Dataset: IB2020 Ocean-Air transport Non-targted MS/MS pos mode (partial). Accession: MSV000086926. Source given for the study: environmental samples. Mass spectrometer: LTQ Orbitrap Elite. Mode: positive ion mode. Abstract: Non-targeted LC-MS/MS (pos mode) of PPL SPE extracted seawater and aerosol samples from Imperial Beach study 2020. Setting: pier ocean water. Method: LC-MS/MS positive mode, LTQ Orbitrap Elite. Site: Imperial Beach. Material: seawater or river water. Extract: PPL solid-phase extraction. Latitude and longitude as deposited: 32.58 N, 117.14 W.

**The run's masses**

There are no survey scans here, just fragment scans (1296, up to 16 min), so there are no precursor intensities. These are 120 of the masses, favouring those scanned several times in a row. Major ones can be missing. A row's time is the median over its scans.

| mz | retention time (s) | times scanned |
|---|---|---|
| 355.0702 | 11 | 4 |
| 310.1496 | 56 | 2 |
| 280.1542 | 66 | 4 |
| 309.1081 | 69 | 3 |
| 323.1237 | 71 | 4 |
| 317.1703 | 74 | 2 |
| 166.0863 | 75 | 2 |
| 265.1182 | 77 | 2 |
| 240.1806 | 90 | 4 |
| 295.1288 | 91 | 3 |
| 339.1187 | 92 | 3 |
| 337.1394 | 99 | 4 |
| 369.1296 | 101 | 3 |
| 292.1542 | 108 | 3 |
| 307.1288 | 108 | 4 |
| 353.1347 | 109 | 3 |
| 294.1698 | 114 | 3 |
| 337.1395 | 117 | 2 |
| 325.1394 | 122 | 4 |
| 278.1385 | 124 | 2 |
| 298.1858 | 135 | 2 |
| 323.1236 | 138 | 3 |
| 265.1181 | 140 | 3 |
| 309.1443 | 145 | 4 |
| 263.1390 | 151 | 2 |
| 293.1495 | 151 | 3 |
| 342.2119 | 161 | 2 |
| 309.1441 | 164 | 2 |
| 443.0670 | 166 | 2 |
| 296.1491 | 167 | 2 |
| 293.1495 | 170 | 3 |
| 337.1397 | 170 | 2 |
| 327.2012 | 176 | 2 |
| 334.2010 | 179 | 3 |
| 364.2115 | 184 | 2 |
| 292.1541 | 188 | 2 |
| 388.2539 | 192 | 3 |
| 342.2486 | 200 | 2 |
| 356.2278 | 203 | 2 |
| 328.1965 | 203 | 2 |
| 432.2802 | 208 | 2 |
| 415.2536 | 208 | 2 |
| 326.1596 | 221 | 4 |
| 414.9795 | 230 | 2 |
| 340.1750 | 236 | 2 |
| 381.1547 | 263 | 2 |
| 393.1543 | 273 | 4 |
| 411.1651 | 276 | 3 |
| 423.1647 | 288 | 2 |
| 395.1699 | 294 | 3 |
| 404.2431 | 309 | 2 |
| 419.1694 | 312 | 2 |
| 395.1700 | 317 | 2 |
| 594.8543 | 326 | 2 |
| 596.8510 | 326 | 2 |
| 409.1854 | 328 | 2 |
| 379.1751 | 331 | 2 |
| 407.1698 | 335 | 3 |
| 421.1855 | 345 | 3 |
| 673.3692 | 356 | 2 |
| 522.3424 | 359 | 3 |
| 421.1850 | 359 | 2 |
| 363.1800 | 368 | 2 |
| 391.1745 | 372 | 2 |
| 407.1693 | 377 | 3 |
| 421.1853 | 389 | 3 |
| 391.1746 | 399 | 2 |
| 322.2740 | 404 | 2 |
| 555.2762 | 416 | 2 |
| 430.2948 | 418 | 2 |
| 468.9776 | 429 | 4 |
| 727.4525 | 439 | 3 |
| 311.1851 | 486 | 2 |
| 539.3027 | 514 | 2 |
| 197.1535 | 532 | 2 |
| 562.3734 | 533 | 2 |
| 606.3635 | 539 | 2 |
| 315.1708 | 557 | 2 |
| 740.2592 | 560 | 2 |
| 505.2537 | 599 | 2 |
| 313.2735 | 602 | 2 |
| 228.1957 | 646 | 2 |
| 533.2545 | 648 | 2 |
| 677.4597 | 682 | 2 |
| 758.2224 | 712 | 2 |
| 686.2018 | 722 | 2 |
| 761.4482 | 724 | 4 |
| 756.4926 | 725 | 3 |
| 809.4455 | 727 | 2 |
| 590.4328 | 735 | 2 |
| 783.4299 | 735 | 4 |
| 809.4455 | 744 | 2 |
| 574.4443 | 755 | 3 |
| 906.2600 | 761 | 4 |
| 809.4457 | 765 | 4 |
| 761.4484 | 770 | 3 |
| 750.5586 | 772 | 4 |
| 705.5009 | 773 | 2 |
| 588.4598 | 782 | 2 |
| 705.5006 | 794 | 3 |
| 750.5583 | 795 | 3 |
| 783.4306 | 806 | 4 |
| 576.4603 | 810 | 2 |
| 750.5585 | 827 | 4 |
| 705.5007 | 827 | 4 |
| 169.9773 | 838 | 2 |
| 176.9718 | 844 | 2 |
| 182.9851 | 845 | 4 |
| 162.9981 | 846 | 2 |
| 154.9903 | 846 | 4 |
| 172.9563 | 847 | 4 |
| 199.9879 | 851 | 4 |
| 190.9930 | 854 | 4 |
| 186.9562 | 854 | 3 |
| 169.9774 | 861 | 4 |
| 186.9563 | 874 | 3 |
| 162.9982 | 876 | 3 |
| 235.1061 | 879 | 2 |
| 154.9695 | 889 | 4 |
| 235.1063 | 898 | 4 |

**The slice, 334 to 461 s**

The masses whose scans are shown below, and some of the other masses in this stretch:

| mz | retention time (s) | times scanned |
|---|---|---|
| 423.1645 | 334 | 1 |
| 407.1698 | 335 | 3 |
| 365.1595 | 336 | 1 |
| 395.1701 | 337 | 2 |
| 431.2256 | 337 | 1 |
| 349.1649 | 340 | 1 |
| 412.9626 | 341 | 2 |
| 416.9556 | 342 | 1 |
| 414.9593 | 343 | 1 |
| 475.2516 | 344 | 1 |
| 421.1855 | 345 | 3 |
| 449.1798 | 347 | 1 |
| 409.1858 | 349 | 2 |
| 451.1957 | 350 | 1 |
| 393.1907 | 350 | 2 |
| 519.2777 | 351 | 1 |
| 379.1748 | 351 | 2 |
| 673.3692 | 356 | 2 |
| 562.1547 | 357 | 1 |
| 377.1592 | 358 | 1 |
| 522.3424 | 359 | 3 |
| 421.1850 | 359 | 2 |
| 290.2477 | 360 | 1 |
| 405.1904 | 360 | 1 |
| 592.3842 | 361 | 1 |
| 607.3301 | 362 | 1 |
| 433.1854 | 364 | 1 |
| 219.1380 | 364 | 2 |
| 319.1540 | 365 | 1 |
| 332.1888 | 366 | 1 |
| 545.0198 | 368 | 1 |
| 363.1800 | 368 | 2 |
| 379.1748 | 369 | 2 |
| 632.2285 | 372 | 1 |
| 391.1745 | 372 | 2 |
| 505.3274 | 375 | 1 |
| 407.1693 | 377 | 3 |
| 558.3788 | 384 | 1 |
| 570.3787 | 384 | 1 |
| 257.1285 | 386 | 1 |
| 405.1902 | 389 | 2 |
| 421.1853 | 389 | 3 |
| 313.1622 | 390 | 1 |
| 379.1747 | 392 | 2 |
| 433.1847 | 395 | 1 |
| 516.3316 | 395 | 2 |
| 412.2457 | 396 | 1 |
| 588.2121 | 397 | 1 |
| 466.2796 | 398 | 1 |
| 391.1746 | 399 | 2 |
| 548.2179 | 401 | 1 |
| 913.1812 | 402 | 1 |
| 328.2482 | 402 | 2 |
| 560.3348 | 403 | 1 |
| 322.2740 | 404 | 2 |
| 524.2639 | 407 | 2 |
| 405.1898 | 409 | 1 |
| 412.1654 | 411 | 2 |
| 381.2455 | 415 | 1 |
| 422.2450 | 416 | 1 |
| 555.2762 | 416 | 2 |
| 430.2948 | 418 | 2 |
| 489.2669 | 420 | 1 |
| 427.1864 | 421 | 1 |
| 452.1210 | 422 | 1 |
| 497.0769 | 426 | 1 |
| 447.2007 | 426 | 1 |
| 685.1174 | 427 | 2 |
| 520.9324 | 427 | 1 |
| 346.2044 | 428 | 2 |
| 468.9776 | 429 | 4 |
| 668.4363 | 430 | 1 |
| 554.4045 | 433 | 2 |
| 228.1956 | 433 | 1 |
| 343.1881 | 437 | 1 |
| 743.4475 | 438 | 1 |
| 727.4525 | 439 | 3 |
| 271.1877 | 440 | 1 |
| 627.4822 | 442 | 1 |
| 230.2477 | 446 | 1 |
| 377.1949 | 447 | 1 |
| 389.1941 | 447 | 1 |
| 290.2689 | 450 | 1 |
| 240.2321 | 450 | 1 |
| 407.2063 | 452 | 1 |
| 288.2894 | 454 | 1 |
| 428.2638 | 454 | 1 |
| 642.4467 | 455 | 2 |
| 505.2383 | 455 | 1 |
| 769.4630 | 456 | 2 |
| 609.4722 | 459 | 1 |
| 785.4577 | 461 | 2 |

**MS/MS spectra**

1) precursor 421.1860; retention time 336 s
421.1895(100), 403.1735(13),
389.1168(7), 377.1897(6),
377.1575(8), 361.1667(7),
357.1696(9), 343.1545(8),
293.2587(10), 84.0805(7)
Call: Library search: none. No formula scored well. Precursor loses H2O to 403.1735, CH2O2 + H2O to 357.1696. Fragments with one fitting formula: 84.0805 C5H10N+.

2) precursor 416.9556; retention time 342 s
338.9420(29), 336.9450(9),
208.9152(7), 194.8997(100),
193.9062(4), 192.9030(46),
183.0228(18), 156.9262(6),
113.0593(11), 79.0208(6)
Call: Likely inorganic or metal-containing ion.

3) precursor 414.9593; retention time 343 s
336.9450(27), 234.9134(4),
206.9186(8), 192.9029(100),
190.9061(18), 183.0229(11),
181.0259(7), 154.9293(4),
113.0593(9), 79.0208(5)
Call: Likely inorganic or metal-containing ion.

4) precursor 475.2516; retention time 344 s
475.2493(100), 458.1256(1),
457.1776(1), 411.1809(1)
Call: Composition C21H40NaO10+; not identified further. This ion alone may not settle the call.

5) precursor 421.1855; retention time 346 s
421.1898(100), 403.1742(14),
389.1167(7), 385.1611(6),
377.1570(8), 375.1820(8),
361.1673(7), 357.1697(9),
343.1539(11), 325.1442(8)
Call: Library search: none. No formula scored well. Precursor loses H2O to 403.1742.

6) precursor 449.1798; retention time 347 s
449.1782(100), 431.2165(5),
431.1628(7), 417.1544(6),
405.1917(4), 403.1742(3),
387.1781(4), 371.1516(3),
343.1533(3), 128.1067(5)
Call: Ion formula probably C23H29O9+. A better scan would help confirm this.

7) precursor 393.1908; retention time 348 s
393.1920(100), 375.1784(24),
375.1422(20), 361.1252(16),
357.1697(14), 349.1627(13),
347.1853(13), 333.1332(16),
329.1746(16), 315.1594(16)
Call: Likely formula C21H28O7 ([M+H]+, ion C21H29O7+).

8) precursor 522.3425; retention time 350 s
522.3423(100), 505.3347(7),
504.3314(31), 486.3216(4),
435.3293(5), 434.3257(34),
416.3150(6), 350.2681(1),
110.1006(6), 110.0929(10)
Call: Ion formula probably C29H48NO7+.

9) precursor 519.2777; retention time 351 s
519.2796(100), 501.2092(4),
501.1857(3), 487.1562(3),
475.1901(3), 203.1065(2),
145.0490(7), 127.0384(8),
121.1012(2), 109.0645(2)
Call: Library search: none. No formula scored well. Fragments with one fitting formula: 145.0490 C6H9O4+, 127.0384 C6H7O3+, 109.0645 C7H9O+.

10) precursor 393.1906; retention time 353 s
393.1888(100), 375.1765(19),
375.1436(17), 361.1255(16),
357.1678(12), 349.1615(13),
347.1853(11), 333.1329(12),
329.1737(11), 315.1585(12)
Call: Likely formula C21H28O7 ([M+H]+, ion C21H29O7+). Likely class: Prenol lipids.
Possible structures for C21H28O7 [M+H]+ (probability): Nothospondin, COC1=C(C)C2CC(=O)OC3CC4C(C)C(O)C(O)C(=O)C4(C)C(C1=O)C32C (0.20); COC1=CC(C)C2CC3OC(=O)CC4C(C)(O)C(=O)C(O)C(C2(C)C1=O)C34C (0.08); COC1=CC(=O)C2CC3OC(=O)CC4C(C)C(OC)C(O)C(C2(C)C1=O)C34C (0.06); something else (0.66)
Peak assignments: 315.1585 = C19H23O4+ loss of C2H6O3; 329.1737 = C20H25O4+ loss of CH2O2 + H2O; 357.1678 = C21H25O5+ loss of 2 H2O; 393.1888 = precursor

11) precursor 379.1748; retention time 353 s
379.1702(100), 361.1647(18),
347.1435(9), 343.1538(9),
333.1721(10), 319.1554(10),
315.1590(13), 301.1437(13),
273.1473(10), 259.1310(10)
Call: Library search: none. No formula scored well.

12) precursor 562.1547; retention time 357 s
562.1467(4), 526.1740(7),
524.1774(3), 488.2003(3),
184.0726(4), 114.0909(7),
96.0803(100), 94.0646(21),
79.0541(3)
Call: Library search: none. Formula candidates: C26H28NO13+, score 0.73. Fragments with one fitting formula: 114.0909 C6H12NO+, 96.0803 C6H10N+, 94.0646 C6H8N+.

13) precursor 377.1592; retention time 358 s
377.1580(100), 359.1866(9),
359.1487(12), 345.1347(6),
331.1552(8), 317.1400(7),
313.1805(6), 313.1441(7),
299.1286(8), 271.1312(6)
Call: Likely formula C20H24O7 ([M+H]+, ion C20H25O7+).

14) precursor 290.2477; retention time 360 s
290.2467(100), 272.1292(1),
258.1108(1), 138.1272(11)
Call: Composition C19H32NO+; not identified further.
Peak assignments: 138.1272 = C9H16N+; 290.2467 = precursor

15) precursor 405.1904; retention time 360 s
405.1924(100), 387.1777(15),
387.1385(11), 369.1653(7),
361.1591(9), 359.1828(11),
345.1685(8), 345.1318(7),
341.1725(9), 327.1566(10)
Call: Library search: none. No formula scored well. Precursor loses H2O to 387.1777, CH2O2 to 359.1828, C2H4O2 to 345.1685, CH2O2 + H2O to 341.1725.

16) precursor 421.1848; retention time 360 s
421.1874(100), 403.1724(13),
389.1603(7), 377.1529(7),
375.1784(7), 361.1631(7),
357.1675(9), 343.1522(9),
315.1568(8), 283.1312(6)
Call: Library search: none. No formula scored well. Precursor loses H2O to 403.1724, CH2O2 to 375.1784, C2H4O2 to 361.1631, CH2O2 + H2O to 357.1675.

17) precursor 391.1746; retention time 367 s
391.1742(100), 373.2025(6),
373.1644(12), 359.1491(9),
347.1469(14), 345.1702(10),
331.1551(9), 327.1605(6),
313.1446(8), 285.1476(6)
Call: Likely formula C21H26O7 ([M+H]+, ion C21H27O7+).

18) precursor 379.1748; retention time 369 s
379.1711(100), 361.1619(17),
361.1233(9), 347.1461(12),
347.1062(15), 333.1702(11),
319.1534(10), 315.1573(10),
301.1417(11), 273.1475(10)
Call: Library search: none. No formula scored well. Precursor loses H2O to 361.1619, C2H4O2 to 319.1534, CH2O2 + H2O to 315.1573.

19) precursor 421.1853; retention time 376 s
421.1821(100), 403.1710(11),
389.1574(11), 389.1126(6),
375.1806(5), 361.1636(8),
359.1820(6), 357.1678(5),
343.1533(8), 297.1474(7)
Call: Likely formula C22H28O8 ([M+H]+, ion C22H29O8+).
Peak assignments: 297.1474 = C19H21O3+; 343.1533 = C20H23O5+ loss of C2H6O3; 357.1678 = C21H25O5+ loss of CH2O2 + H2O; 361.1636 = C20H25O6+ loss of C2H4O2; 389.1574 = C21H25O7+ loss of CH4O; 421.1821 = precursor

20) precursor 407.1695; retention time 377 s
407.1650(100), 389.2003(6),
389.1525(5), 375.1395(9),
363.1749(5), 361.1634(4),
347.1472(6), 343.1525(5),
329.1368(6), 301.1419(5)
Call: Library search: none. No formula scored well. Precursor loses CH2O2 to 361.1634, C2H4O2 to 347.1472, CH2O2 + H2O to 343.1525.

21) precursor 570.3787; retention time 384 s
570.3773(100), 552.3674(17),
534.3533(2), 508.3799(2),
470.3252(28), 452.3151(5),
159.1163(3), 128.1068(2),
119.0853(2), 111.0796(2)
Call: Composition C34H52NO6+; not identified further.
Peak assignments: 111.0796 = C7H11O+; 119.0853 = C9H11+; 128.1068 = C7H14NO+; 159.1163 = C12H15+; 452.3151 = C29H42NO3+; 470.3252 = C29H44NO4+; 552.3674 = C34H50NO5+ loss of H2O; 570.3773 = precursor

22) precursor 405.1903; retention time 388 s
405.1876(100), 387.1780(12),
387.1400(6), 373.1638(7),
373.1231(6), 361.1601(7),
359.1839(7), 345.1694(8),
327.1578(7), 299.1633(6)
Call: Likely formula C22H28O7 ([M+H]+, ion C22H29O7+). Likely class: Prenol lipids.
Peak assignments: 299.1633 = C19H23O3+; 327.1578 = C20H23O4+ loss of C2H6O3; 359.1839 = C21H27O5+ loss of CH2O2; 373.1638 = C21H25O6+ loss of CH4O; 387.1780 = C22H27O6+ loss of H2O; 405.1876 = precursor

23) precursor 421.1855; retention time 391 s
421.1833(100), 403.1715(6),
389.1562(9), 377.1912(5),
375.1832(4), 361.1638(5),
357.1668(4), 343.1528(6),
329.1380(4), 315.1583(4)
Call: Likely formula C22H28O8 ([M+H]+, ion C22H29O8+).

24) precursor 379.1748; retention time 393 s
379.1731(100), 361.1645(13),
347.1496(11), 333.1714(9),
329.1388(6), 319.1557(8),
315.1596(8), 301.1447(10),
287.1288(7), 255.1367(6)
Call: Composition C20H27O7+; not identified further. A better scan would help confirm this.

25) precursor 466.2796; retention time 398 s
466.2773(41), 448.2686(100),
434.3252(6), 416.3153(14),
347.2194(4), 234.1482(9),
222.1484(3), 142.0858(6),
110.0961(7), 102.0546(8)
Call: Ion formula probably C25H40NO7+.
Peak assignments: 102.0546 = C4H8NO2+; 110.0961 = C7H12N+; 142.0858 = C7H12NO2+; 234.1482 = C14H20NO2+; 448.2686 = C25H38NO6+ loss of H2O; 466.2773 = precursor

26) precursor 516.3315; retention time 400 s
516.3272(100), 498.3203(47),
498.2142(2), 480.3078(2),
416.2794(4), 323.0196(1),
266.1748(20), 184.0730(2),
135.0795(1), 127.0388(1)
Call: Likely formula C30H45NO6 ([M+H]+, ion C30H46NO6+).
Peak assignments: 266.1748 = C15H24NO3+; 480.3078 = C30H42NO4+ loss of 2 H2O; 498.3203 = C30H44NO5+ loss of H2O; 516.3272 = precursor

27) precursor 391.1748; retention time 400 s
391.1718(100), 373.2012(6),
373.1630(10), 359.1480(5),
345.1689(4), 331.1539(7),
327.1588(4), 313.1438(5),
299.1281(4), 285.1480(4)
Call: Likely formula C21H26O7 ([M+H]+, ion C21H27O7+).

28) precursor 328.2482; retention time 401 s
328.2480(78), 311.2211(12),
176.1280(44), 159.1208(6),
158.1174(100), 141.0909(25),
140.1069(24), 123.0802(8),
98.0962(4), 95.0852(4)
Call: Likely CC(C)CC1NC(=O)CCCCCCCC(C)OC(=O)CC1O or a close isomer (C18H33NO4, [M+H]+).
Possible structures for C18H33NO4 [M+H]+ (probability): CC(C)CC1NC(=O)CCCCCCCC(C)OC(=O)CC1O (0.32); something else (0.68)
Peak assignments: 95.0852 = C7H11+; 98.0962 = C6H12N+; 123.0802 = C8H11O+; 140.1069 = C8H14NO+; 141.0909 = C8H13O2+; 158.1174 = C8H16NO2+; 176.1280 = C8H18NO3+; 311.2211 = C18H31O4+ loss of NH3; 328.2480 = precursor

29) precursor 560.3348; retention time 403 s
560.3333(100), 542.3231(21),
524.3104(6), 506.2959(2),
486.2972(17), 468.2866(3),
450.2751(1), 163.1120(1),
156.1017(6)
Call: Best formula C28H50NO8P as [M+H]+; not identified further.
Peak assignments: 156.1017 = C8H14NO2+; 468.2866 = C25H43NO5P+ loss of C3H8O3; 486.2972 = C25H45NO6P+ loss of C3H6O2; 524.3104 = C28H47NO6P+ loss of 2 H2O; 542.3231 = C28H49NO7P+ loss of H2O; 560.3333 = precursor

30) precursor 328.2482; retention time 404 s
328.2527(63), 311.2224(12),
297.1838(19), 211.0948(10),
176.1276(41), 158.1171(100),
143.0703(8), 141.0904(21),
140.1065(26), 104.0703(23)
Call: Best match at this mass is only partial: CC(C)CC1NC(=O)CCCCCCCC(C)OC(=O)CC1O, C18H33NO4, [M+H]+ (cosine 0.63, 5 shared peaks). Formula candidates: C18H34NO4+, score 0.93. The first would be C18H33NO4 as [M+H]+. If C18H34NO4+: assigned product ions: 176.1276 C8H18NO3+, 158.1171 C8H16NO2+, 143.0703 C7H11O3+, 141.0904 C8H13O2+, 140.1065 C8H14NO+, 104.0703 C4H10NO2+.

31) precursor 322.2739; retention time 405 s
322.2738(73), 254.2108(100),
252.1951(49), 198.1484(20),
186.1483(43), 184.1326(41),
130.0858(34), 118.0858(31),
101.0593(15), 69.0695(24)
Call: Likely formula C20H35NO2 ([M+H]+, ion C20H36NO2+).
Peak assignments: 69.0695 = C5H9+; 101.0593 = C5H9O2+; 118.0858 = C5H12NO2+; 130.0858 = C6H12NO2+; 184.1326 = C10H18NO2+; 186.1483 = C10H20NO2+; 198.1484 = C11H20NO2+; 252.1951 = C15H26NO2+ loss of C5H10; 254.2108 = C15H28NO2+ loss of C5H8; 322.2738 = precursor

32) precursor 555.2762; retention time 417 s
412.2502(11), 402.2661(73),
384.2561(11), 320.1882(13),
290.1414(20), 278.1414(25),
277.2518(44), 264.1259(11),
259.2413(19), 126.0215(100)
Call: Likely formula C24H46N2O8S2 ([M+H]+, ion C24H47N2O8S2+).
Peak assignments: 126.0215 = C2H8NO3S+; 259.2413 = C19H31+; 264.1259 = C11H22NO4S+; 277.2518 = C19H33O+; 278.1414 = C12H24NO4S+; 290.1414 = C13H24NO4S+; 320.1882 = C15H30NO4S+; 384.2561 = C21H38NO3S+; 402.2661 = C21H40NO4S+; 412.2502 = C22H38NO4S+

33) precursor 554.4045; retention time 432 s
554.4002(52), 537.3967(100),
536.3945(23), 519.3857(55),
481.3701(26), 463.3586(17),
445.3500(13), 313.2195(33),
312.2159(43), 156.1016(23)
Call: Likely formula C31H55NO7 ([M+H]+, ion C31H56NO7+).

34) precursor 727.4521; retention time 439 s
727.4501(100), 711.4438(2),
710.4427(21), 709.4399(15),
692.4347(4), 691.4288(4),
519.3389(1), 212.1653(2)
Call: Likely formula C41H62N2O9 ([M+H]+, ion C41H63N2O9+).

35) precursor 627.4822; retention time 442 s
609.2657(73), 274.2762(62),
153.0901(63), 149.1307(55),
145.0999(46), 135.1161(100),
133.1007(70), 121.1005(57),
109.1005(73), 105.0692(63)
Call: Ion formula probably C36H67O8+. A better scan would help confirm this.

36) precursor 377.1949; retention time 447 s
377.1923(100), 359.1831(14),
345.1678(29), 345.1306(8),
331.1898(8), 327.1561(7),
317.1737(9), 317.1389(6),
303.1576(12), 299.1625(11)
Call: Ion formula probably C21H29O6+.
Peak assignments: 299.1625 = C19H23O3+ loss of C2H6O3; 303.1576 = C18H23O4+ loss of C3H6O2; 317.1737 = C19H25O4+ loss of C2H4O2; 331.1898 = C20H27O4+ loss of CH2O2; 345.1678 = C20H25O5+ loss of CH4O; 359.1831 = C21H27O5+ loss of H2O; 377.1923 = precursor

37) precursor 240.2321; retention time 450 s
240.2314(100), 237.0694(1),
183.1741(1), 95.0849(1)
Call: Composition C15H30NO+; not identified further.
Peak assignments: 95.0849 = C7H11+; 183.1741 = C12H23O+ loss of C3H7N; 240.2314 = precursor

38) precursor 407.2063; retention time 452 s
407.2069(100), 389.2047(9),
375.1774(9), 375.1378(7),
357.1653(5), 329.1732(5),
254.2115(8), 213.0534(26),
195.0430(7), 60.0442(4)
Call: Composition C22H31O7+; not identified further.
Peak assignments: 195.0430 = C13H7O2+; 213.0534 = C13H9O3+; 329.1732 = C20H25O4+ loss of C2H6O3; 407.2069 = precursor

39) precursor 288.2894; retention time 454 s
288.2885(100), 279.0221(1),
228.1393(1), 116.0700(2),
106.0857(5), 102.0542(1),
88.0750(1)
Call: Composition C17H38NO2+; not identified further.

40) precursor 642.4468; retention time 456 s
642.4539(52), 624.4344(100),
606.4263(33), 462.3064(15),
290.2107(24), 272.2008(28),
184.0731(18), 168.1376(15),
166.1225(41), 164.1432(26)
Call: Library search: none. No formula scored well. Precursor loses H2O to 624.4344. Fragments with one fitting formula: 168.1376 C10H18NO+.

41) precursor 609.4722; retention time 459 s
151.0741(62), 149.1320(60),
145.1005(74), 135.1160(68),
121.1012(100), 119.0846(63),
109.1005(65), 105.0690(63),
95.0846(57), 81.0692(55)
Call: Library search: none. No formula scored well. Fragments with one fitting formula: 149.1320 C11H17+, 145.1005 C11H13+, 135.1160 C10H15+, 119.0846 C9H11+, 109.1005 C8H13+, 105.0690 C8H9+, 81.0692 C6H9+.

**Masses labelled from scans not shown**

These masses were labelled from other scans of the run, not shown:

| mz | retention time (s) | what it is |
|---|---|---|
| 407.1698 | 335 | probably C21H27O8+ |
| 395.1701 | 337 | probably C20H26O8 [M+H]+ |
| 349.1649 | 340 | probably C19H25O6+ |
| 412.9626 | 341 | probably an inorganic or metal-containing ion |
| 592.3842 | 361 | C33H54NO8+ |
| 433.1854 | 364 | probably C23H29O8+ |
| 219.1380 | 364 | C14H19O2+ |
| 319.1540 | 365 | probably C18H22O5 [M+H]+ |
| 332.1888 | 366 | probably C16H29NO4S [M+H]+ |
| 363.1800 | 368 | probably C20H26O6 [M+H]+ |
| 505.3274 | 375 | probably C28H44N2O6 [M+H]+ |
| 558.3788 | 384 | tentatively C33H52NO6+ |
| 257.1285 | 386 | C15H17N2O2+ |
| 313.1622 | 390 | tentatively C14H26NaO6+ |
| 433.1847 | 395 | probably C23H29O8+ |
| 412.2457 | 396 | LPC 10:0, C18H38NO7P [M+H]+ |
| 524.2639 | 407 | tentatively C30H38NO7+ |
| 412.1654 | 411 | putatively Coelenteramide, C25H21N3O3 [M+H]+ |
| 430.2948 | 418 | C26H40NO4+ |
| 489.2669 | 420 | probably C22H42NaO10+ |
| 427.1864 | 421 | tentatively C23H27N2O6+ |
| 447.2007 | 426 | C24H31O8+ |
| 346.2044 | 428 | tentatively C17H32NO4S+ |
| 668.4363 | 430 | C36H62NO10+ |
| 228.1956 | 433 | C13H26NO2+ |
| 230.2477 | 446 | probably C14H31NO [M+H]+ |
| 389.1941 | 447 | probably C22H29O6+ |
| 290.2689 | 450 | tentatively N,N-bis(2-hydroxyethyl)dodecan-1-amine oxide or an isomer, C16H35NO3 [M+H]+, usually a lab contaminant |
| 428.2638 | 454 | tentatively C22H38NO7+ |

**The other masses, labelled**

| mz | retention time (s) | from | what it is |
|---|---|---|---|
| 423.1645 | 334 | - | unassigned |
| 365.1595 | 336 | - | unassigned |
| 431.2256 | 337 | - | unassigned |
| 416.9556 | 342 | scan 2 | probably an inorganic or metal-containing ion |
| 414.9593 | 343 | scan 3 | probably an inorganic or metal-containing ion |
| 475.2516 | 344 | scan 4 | probably C21H40NaO10+ |
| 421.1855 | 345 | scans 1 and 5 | unassigned |
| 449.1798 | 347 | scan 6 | tentatively C23H29O9+ |
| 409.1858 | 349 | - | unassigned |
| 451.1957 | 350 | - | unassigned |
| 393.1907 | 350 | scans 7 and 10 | probably C21H28O7 [M+H]+ |
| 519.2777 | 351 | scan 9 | unassigned |
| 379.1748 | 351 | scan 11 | unassigned |
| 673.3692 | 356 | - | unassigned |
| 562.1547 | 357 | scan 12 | unassigned |
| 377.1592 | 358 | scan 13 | probably C20H24O7 [M+H]+ |
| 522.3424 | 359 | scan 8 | tentatively C29H48NO7+ |
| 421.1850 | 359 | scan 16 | unassigned |
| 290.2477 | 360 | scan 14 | C19H32NO+ |
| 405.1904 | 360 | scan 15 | unassigned |
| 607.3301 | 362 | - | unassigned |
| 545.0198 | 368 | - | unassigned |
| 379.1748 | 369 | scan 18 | unassigned |
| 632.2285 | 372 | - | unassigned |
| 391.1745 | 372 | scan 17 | probably C21H26O7 [M+H]+ |
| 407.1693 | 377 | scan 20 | unassigned |
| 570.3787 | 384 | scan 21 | C34H52NO6+ |
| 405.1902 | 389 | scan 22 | probably C22H28O7 [M+H]+ |
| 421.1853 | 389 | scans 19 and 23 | probably C22H28O8 [M+H]+ |
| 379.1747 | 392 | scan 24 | probably C20H27O7+ |
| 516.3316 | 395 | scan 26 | probably C30H45NO6 [M+H]+ |
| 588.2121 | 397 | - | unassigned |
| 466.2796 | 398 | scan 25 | tentatively C25H40NO7+ |
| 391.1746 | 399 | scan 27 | probably C21H26O7 [M+H]+ |
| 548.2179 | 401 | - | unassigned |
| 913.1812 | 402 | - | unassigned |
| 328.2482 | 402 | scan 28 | likely CC(C)CC1NC(=O)CCCCCCCC(C)OC(=O)CC1O or an isomer, C18H33NO4 [M+H]+ |
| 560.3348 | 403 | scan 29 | probably C28H50NO8P [M+H]+ |
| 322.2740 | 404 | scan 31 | probably C20H35NO2 [M+H]+ |
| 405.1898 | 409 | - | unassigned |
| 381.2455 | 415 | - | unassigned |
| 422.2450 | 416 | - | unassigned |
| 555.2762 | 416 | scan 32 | probably C24H46N2O8S2 [M+H]+ |
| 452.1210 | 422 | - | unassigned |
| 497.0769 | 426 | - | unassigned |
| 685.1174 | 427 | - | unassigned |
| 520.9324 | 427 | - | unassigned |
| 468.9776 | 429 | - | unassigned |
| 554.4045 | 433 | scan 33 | probably C31H55NO7 [M+H]+ |
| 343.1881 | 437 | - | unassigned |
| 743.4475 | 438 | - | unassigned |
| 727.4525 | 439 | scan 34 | probably C41H62N2O9 [M+H]+ |
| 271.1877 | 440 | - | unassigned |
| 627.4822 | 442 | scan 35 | tentatively C36H67O8+ |
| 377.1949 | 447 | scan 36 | tentatively C21H29O6+ |
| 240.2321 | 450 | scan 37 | C15H30NO+ |
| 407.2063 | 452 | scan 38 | C22H31O7+ |
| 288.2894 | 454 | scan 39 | C17H38NO2+ |
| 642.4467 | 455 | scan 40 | unassigned |
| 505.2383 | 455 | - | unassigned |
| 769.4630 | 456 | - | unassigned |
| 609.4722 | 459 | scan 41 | unassigned |
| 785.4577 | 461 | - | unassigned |